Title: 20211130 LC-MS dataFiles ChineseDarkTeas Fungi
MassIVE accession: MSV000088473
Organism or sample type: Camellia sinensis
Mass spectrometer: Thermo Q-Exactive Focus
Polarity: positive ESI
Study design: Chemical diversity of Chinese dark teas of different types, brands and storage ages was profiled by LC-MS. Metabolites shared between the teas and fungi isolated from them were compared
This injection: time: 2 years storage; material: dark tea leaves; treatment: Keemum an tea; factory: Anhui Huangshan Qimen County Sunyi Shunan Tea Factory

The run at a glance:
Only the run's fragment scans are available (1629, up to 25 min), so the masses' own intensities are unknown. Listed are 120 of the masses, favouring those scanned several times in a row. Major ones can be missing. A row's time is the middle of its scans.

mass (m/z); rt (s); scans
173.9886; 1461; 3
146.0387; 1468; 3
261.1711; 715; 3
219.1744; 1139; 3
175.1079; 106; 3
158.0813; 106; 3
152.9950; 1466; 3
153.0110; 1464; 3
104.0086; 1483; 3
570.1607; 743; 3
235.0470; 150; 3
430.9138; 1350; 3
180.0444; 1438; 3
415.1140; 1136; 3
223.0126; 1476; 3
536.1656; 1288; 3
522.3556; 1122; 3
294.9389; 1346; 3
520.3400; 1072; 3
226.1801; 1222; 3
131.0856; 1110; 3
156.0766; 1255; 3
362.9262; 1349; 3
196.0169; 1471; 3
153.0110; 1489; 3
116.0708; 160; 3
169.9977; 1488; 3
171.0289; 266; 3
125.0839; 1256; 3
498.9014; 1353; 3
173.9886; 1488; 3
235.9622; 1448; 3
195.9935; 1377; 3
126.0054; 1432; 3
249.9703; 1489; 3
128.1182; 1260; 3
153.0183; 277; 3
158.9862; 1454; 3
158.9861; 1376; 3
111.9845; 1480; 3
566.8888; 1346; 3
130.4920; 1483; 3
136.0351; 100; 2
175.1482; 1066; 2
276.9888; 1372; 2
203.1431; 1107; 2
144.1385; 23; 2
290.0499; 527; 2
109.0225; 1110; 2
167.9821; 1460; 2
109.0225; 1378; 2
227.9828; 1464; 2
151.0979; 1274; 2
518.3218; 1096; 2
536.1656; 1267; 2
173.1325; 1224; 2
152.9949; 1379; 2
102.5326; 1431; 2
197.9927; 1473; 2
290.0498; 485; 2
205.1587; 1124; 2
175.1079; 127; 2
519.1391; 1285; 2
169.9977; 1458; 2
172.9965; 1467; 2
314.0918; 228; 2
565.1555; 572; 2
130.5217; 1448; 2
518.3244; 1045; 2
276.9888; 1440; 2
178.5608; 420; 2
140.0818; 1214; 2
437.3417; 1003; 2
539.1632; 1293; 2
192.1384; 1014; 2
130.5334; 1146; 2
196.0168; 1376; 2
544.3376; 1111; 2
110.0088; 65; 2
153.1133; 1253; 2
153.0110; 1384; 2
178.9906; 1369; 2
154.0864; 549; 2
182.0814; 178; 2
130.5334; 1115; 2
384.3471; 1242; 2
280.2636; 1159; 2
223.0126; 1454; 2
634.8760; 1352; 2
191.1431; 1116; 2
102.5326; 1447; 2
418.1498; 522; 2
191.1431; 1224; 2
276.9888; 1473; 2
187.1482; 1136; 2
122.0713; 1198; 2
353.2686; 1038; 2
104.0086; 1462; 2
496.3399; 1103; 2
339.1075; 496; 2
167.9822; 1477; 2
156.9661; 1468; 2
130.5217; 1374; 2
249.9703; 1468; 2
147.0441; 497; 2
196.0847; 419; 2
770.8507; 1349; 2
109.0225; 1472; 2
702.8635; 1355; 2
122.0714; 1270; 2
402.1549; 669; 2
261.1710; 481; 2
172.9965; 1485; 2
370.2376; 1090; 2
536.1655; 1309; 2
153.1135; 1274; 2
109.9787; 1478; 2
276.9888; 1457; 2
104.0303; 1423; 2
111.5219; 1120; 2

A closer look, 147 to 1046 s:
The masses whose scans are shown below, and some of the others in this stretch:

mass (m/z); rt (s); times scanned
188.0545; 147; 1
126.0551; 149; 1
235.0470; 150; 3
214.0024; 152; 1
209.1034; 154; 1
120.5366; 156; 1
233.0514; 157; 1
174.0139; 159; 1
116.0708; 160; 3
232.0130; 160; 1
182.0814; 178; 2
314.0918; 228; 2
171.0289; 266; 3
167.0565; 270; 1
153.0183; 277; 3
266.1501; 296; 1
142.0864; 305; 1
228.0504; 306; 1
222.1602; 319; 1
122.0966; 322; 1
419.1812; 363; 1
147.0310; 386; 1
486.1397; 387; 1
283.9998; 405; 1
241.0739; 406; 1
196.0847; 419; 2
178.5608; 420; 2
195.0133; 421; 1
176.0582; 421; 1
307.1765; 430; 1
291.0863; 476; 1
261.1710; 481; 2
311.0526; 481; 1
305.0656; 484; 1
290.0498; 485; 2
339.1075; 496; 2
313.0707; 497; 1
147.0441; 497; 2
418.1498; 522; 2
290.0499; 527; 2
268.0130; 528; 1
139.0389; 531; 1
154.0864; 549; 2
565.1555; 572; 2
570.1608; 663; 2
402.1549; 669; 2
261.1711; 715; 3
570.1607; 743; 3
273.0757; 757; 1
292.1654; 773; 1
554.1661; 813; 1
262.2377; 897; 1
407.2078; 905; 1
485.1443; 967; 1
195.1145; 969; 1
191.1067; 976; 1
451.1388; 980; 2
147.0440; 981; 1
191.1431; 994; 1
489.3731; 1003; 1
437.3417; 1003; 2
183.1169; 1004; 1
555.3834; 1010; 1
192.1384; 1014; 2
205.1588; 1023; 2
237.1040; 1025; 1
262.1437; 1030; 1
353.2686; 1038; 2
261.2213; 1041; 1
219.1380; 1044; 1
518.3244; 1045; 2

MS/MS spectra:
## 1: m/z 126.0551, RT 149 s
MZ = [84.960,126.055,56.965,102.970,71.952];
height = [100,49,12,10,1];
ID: The ion is C6H8NO2+. Some main peaks are unassigned, so the spectrum may be mixed.

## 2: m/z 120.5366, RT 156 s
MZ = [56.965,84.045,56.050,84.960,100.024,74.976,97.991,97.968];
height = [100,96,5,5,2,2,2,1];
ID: Unassigned.

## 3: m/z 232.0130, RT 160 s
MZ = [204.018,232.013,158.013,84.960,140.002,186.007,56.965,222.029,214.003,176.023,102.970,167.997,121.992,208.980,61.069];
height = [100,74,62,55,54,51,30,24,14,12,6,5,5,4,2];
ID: Probably not a sample metabolite as such: calcium adduct ion, CaC6H10NO6+. Estimated probability 0.95.

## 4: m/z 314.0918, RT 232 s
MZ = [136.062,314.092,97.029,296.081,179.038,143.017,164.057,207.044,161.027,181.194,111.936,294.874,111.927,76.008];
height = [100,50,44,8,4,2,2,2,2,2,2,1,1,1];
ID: Ion C11H16N5O4S+, likely [M+H]+ of C11H15N5O4S; structure open. Estimated probability 0.99. Likely class: 5'-deoxyribonucleosides.
Peak formulas, by exact mass: 314.092 = precursor; 136.062 = C5H6N5+; 97.029 = C5H5O2+

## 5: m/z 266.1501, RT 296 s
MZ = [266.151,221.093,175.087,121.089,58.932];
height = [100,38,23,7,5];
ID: Tentative composition C13H20N3O3+. Estimated probability 0.71.
Peak formulas, by exact mass: 266.151 = precursor; 221.093 = C11H13N2O3+ loss of C2H7N; 175.087 = C10H11N2O+ loss of C3H9NO2; 121.089 = C8H11N+•

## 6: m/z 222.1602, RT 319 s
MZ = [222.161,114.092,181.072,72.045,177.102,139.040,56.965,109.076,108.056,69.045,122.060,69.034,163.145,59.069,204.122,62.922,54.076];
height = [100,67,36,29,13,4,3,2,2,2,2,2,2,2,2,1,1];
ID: Ion C12H20N3O+, likely [M+H]+ of C12H19N3O; structure open. Estimated probability 0.76.
Peak formulas, by exact mass: 222.161 = precursor; 177.102 = C10H13N2O+ loss of C2H7N; 114.092 = C6H12NO+; 72.045 = C3H6NO+

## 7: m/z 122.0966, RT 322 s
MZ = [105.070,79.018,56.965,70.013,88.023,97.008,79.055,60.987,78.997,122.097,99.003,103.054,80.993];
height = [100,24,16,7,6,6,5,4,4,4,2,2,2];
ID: Tentative composition C8H12N+. This spectrum alone may not be enough to confirm it. Estimated probability 0.84.
Peak formulas, by exact mass: 122.097 = precursor; 105.070 = C8H9+ loss of NH3; 79.055 = C6H7+ loss of C2H5N

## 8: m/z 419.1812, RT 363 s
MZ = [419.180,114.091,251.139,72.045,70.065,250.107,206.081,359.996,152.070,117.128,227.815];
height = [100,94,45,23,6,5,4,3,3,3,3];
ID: Formula candidates: C21H27N2O7+ 0.75. If right, neutral C21H26N2O7, [M+H]+. If C21H27N2O7+: assigned ions: 251.139 C13H19N2O3+, 250.107 C13H16NO4+, 206.081 C11H12NO3+, 114.091 C6H12NO+, 72.045 C3H6NO+, 70.065 C4H8N+.

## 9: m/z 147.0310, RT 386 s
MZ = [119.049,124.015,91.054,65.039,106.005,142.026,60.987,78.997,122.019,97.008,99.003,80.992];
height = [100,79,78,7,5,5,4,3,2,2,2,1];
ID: Low-mass fragments fit 65.039 C5H5+.

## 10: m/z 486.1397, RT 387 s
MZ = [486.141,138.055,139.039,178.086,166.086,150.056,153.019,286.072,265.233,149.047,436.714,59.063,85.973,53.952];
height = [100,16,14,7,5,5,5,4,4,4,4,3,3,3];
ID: Low-mass fragments fit 139.039 C7H7O3+, 138.055 C7H8NO2+.

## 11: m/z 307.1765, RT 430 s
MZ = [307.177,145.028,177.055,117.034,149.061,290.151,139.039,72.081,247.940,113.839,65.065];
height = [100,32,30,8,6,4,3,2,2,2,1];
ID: Likely Feruloyl agmatine, COc1cc(C=CC(=O)NCCCCNC(=N)N)ccc1O (C15H22N4O3, [M+H]+). Estimated probability 0.83. Likely class: Cinnamic acids and derivatives.
Peak formulas, by exact mass: 307.177 = precursor; 290.151 = C15H20N3O3+ loss of NH3; 177.055 = C10H9O3+ feruloyl acylium; 149.061 = C9H9O2+ from *C=Cc1ccc(O)c(OC)c1; 145.028 = C9H5O2+; 139.039 = C7H7O3+; 117.034 = C8H5O+; 72.081 = C4H10N+
Ranked candidates for C15H22N4O3 [M+H]+: Feruloyl agmatine, COc1cc(C=CC(=O)NCCCCNC(=N)N)ccc1O (0.83); other (0.17)

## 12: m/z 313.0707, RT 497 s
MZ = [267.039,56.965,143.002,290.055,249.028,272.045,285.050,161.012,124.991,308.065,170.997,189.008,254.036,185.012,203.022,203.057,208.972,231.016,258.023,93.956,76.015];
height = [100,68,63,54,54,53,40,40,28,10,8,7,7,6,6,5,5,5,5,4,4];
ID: Probably not a sample metabolite as such: calcium adduct ion, CaC11H17N2O6+. Estimated probability 0.64.

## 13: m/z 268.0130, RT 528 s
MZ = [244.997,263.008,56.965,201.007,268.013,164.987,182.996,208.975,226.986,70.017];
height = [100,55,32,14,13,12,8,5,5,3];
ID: Likely metal adduct ion. Estimated probability 0.64.

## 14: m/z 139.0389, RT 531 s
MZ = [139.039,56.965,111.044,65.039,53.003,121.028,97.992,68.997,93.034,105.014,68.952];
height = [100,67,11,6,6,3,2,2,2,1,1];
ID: Ion C7H7O3+, likely [M+H]+ of C7H6O3; structure open.

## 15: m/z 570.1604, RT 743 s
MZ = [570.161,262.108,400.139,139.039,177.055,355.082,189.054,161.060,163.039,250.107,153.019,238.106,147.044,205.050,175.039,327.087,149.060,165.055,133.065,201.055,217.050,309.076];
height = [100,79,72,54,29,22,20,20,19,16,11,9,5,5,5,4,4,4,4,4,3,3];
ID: Level 3: C28H27NO12 | [M+H]+ | Purines V-VIII gallate or isomer | CCN1C(=O)CCC1c1c(O)cc(O)c2c1OC(c1cc(O)c(O)c(O)c1)C(OC(=O)c1cc(O)c(O)c(O)c1)C2.
Peak formulas, by exact mass: 570.161 = precursor; 400.139 = C21H22NO7+; 355.082 = C19H15O7+; 327.087 = C18H15O6+; 309.076 = C18H13O5+; 262.108 = C14H16NO4+; 250.107 = C13H16NO4+; 217.050 = C12H9O4+; 205.050 = C11H9O4+; 201.055 = C12H9O3+; 189.054 = C11H9O3+; 177.055 = C10H9O3+; 175.039 = C10H7O3+; 165.055 = C9H9O3+; 163.039 = C9H7O3+; 161.060 = C10H9O2+; 153.019 = C7H5O4+; 149.060 = C9H9O2+; 139.039 = C7H7O3+

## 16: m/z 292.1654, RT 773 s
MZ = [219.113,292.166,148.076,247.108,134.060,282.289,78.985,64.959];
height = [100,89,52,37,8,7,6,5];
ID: Mass differences fit C2H7N to 247.108. Formula candidates: C15H22N3O3+ 0.61. If C15H22N3O3+: assigned ions: 247.108 C13H15N2O3+, 219.113 C12H15N2O2+, 148.076 C9H10NO+, 134.060 C8H8NO+.

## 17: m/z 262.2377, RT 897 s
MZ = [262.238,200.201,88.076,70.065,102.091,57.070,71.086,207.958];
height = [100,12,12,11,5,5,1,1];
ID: The ion is C14H32NO3+. Estimated probability 1.00. Likely class: Organonitrogen compounds.
Peak formulas, by exact mass: 262.238 = precursor; 200.201 = C12H26NO+ loss of C2H6O2; 102.091 = C5H12NO+; 88.076 = C4H10NO+; 71.086 = C5H11+; 70.065 = C4H8N+; 57.070 = C4H9+

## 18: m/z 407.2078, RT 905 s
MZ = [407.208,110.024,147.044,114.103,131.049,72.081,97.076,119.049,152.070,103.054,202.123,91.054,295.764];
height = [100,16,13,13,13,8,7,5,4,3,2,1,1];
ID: Formula candidates: C23H27N4O3+ 0.83. If right, neutral C23H26N4O3, [M+H]+. If C23H27N4O3+: fragment formulas: 202.123 C13H16NO+, 152.070 C8H10NO2+, 147.044 C9H7O2+, 131.049 C9H7O+, 119.049 C8H7O+, 114.103 C5H12N3+, 110.024 C5H4NO2+, 103.054 C8H7+, 97.076 C5H9N2+, 91.054 C7H7+, 72.081 C4H10N+.

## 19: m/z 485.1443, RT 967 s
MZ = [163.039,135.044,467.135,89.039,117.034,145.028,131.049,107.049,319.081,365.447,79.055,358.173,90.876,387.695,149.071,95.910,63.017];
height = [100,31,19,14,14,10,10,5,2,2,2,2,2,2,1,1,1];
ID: The ion is C25H25O10+. Estimated probability 1.00. Likely class: Organooxygen compounds.
Peak formulas, by exact mass: 467.135 = C25H23O9+ loss of H2O; 163.039 = C9H7O3+; 145.028 = C9H5O2+; 135.044 = C8H7O2+; 131.049 = C9H7O+; 117.034 = C8H5O+; 107.049 = C7H7O+; 89.039 = C7H5+

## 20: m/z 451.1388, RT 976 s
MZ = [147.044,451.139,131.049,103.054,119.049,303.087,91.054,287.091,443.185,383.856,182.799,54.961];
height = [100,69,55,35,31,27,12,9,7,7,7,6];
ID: The ion is C25H23O8+. Estimated probability 1.00.
Peak formulas, by exact mass: 451.139 = precursor; 303.087 = C16H15O6+; 287.091 = C16H15O5+; 147.044 = C9H7O2+; 131.049 = C9H7O+; 119.049 = C8H7O+; 103.054 = C8H7+; 91.054 = C7H7+

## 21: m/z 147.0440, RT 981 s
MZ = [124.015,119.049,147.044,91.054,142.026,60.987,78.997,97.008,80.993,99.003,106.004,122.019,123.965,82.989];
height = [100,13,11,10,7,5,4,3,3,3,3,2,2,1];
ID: The ion is C9H7O2+. Some main peaks are unassigned, so the spectrum may be mixed.

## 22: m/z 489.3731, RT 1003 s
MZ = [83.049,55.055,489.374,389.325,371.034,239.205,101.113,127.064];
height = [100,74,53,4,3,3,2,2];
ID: Formula candidates: C34H49O2+ 0.90. If C34H49O2+: assigned ions: 83.049 C5H7O+, 55.055 C4H7+.

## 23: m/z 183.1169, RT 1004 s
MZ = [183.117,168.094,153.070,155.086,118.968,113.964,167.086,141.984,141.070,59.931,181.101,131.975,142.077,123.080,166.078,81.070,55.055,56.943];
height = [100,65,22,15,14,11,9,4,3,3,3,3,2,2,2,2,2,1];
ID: The ion is C14H15+. Estimated probability 1.00.
Peak formulas, by exact mass: 183.117 = precursor; 168.094 = C13H12+•; 167.086 = C13H11+ loss of CH4; 155.086 = C12H11+ loss of C2H4; 153.070 = C12H9+ loss of C2H6; 141.070 = C11H9+ loss of C3H6

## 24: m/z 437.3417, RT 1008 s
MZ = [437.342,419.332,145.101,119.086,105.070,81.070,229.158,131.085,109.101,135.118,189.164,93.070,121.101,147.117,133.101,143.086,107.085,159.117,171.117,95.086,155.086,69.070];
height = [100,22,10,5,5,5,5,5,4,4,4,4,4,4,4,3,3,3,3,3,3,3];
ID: The ion is C30H45O2+. Estimated probability 1.00.
Peak formulas, by exact mass: 437.342 = precursor; 419.332 = C30H43O+ loss of H2O; 189.164 = C14H21+; 171.117 = C13H15+; 159.117 = C12H15+; 155.086 = C12H11+; 147.117 = C11H15+; 145.101 = C11H13+; 143.086 = C11H11+; 135.118 = C10H15+; 133.101 = C10H13+; 131.085 = C10H11+; 121.101 = C9H13+; 119.086 = C9H11+; 109.101 = C8H13+; 107.085 = C8H11+; 105.070 = C8H9+; 95.086 = C7H11+; 93.070 = C7H9+; 81.070 = C6H9+; 69.070 = C5H9+

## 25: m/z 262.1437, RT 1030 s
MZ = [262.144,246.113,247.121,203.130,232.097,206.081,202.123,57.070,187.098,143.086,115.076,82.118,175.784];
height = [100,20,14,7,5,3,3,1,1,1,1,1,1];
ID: Ion C15H20NO3+, likely [M+H]+ of C15H19NO3; structure open. Estimated probability 0.96. Likely class: Benzoxazoles.
Peak formulas, by exact mass: 262.144 = precursor; 247.121 = C14H17NO3+•; 246.113 = C14H16NO3+ loss of CH4; 232.097 = C13H14NO3+ loss of C2H6; 206.081 = C11H12NO3+ loss of C4H8; 203.130 = C13H17NO+•; 202.123 = C13H16NO+ loss of C2H4O2; 57.070 = C4H9+

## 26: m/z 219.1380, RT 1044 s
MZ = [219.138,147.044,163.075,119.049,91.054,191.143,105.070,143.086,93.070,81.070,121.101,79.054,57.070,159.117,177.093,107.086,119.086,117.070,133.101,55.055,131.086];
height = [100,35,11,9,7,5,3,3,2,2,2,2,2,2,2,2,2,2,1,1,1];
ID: The ion is C14H19O2+. Estimated probability 0.98.
Peak formulas, by exact mass: 219.138 = precursor; 191.143 = C13H19O+ loss of CO; 163.075 = C10H11O2+ loss of C4H8; 159.117 = C12H15+ loss of C2H4O2; 147.044 = C9H7O2+ loss of C5H12; 143.086 = C11H11+ loss of C3H8O2; 121.101 = C9H13+ loss of C5H6O2; 119.086 = C9H11+; 119.049 = C8H7O+; 117.070 = C9H9+; 107.086 = C8H11+; 105.070 = C8H9+; 93.070 = C7H9+; 91.054 = C7H7+; 81.070 = C6H9+; 79.054 = C6H7+; 57.070 = C4H9+

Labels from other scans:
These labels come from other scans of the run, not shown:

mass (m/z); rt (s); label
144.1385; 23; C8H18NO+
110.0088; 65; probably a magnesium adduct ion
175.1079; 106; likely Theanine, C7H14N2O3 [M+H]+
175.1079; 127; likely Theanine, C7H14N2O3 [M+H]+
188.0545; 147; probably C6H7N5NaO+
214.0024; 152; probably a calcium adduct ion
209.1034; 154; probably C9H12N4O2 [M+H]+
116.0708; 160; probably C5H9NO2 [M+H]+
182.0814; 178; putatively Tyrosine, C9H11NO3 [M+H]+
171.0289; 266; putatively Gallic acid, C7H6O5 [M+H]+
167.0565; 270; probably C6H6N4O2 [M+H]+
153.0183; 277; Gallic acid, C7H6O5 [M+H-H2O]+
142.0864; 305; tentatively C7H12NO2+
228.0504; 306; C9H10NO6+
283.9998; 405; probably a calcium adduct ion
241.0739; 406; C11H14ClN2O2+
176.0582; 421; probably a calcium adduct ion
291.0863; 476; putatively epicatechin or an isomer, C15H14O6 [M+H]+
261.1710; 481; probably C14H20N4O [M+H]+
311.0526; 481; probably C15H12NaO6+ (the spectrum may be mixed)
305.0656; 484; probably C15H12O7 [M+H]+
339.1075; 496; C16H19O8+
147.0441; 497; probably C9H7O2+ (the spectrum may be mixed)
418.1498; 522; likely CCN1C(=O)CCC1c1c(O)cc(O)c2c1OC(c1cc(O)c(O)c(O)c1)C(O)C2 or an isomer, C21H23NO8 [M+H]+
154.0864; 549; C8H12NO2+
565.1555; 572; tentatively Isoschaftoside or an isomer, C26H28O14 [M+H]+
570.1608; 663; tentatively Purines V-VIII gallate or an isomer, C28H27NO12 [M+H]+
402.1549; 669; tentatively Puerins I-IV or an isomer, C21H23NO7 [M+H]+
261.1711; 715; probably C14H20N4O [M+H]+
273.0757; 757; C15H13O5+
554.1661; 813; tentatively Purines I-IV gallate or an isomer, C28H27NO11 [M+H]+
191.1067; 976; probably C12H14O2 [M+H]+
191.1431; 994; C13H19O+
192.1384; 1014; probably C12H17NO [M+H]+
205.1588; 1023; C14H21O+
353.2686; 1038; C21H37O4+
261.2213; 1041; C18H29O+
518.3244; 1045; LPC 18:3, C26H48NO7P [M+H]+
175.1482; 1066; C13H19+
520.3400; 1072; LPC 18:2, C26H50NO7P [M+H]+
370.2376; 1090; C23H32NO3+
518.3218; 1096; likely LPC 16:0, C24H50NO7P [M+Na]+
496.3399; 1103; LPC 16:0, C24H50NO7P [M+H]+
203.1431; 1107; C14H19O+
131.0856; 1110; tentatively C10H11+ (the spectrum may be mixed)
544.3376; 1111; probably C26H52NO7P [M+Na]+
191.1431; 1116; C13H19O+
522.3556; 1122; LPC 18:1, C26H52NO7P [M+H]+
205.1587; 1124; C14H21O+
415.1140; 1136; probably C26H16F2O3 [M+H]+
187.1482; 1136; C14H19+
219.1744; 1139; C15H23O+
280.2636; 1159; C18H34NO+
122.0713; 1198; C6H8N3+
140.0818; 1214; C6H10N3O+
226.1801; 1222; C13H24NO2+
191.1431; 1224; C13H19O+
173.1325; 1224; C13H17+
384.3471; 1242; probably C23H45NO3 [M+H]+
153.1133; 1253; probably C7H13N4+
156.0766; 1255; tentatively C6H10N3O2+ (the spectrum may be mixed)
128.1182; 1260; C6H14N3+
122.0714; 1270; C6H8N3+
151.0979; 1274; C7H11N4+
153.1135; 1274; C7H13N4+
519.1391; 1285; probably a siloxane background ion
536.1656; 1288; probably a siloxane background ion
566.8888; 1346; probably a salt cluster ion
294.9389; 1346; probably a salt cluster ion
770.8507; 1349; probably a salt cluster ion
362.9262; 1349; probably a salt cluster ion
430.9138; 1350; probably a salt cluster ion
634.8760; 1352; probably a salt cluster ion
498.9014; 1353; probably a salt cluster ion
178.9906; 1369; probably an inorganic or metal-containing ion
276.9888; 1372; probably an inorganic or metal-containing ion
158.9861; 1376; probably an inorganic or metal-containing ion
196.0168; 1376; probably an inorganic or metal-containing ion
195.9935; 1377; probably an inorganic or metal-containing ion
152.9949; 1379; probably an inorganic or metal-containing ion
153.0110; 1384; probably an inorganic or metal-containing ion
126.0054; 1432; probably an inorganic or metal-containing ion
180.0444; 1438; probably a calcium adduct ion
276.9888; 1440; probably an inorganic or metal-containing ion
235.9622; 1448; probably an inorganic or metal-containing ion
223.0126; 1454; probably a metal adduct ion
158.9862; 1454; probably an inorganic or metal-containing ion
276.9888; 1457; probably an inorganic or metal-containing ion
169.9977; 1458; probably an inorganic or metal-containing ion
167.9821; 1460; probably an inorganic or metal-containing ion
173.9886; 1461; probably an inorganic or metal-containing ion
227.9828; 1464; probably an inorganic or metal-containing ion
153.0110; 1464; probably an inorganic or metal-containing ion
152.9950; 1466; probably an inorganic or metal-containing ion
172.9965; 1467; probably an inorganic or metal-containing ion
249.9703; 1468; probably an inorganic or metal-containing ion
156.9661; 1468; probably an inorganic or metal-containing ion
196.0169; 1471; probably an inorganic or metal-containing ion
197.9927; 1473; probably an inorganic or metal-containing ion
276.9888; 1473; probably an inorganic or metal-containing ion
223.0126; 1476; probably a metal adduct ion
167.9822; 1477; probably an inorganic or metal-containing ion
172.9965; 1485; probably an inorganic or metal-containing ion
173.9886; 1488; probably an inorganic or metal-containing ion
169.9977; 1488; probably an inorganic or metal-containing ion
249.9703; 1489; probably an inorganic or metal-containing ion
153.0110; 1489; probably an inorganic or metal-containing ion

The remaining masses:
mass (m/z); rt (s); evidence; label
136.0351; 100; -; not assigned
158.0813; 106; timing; probably [M+H-NH3]+ of the molecule that gives 175.1079 (likely Theanine)
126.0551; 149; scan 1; probably C6H8NO2+ (the spectrum may be mixed)
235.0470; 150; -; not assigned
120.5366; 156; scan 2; not assigned
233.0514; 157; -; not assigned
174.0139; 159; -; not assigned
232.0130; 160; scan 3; probably a calcium adduct ion
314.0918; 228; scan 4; probably C11H15N5O4S [M+H]+
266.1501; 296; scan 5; tentatively C13H20N3O3+
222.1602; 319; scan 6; probably C12H19N3O [M+H]+
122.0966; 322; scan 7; tentatively C8H12N+
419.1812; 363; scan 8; not assigned
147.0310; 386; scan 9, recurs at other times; not assigned (perhaps background, or a peak's tail)
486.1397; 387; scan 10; not assigned
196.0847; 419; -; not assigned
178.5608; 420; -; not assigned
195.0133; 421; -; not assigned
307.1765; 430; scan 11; likely Feruloyl agmatine, C15H22N4O3 [M+H]+
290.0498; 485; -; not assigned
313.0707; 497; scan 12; probably a calcium adduct ion
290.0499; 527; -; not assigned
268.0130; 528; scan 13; probably a metal adduct ion
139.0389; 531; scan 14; probably C7H6O3 [M+H]+
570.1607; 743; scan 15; tentatively Purines V-VIII gallate or an isomer, C28H27NO12 [M+H]+
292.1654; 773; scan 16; not assigned
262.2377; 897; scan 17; C14H32NO3+
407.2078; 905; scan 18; not assigned
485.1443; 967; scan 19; C25H25O10+
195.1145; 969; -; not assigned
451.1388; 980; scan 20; C25H23O8+
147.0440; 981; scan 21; probably C9H7O2+ (the spectrum may be mixed)
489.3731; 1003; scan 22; not assigned
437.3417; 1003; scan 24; C30H45O2+
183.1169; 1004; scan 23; C14H15+
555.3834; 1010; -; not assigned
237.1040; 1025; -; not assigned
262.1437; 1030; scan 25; probably C15H19NO3 [M+H]+
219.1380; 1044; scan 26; C14H19O2+
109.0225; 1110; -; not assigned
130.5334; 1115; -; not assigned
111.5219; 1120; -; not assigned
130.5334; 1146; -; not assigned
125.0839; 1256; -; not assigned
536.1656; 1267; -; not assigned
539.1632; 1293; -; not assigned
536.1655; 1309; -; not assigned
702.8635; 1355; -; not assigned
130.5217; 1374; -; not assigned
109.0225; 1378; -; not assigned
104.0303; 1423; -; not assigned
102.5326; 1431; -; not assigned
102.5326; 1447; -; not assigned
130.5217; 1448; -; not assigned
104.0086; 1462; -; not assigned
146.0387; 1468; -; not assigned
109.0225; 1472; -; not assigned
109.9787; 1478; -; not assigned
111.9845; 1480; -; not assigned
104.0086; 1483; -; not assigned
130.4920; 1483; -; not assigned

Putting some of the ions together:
- At 106 s, 2 masses probably come from one molecule, likely Theanine (C7H14N2O3): 175.1079 [M+H]+ and 158.0813 [M+H-NH3]+.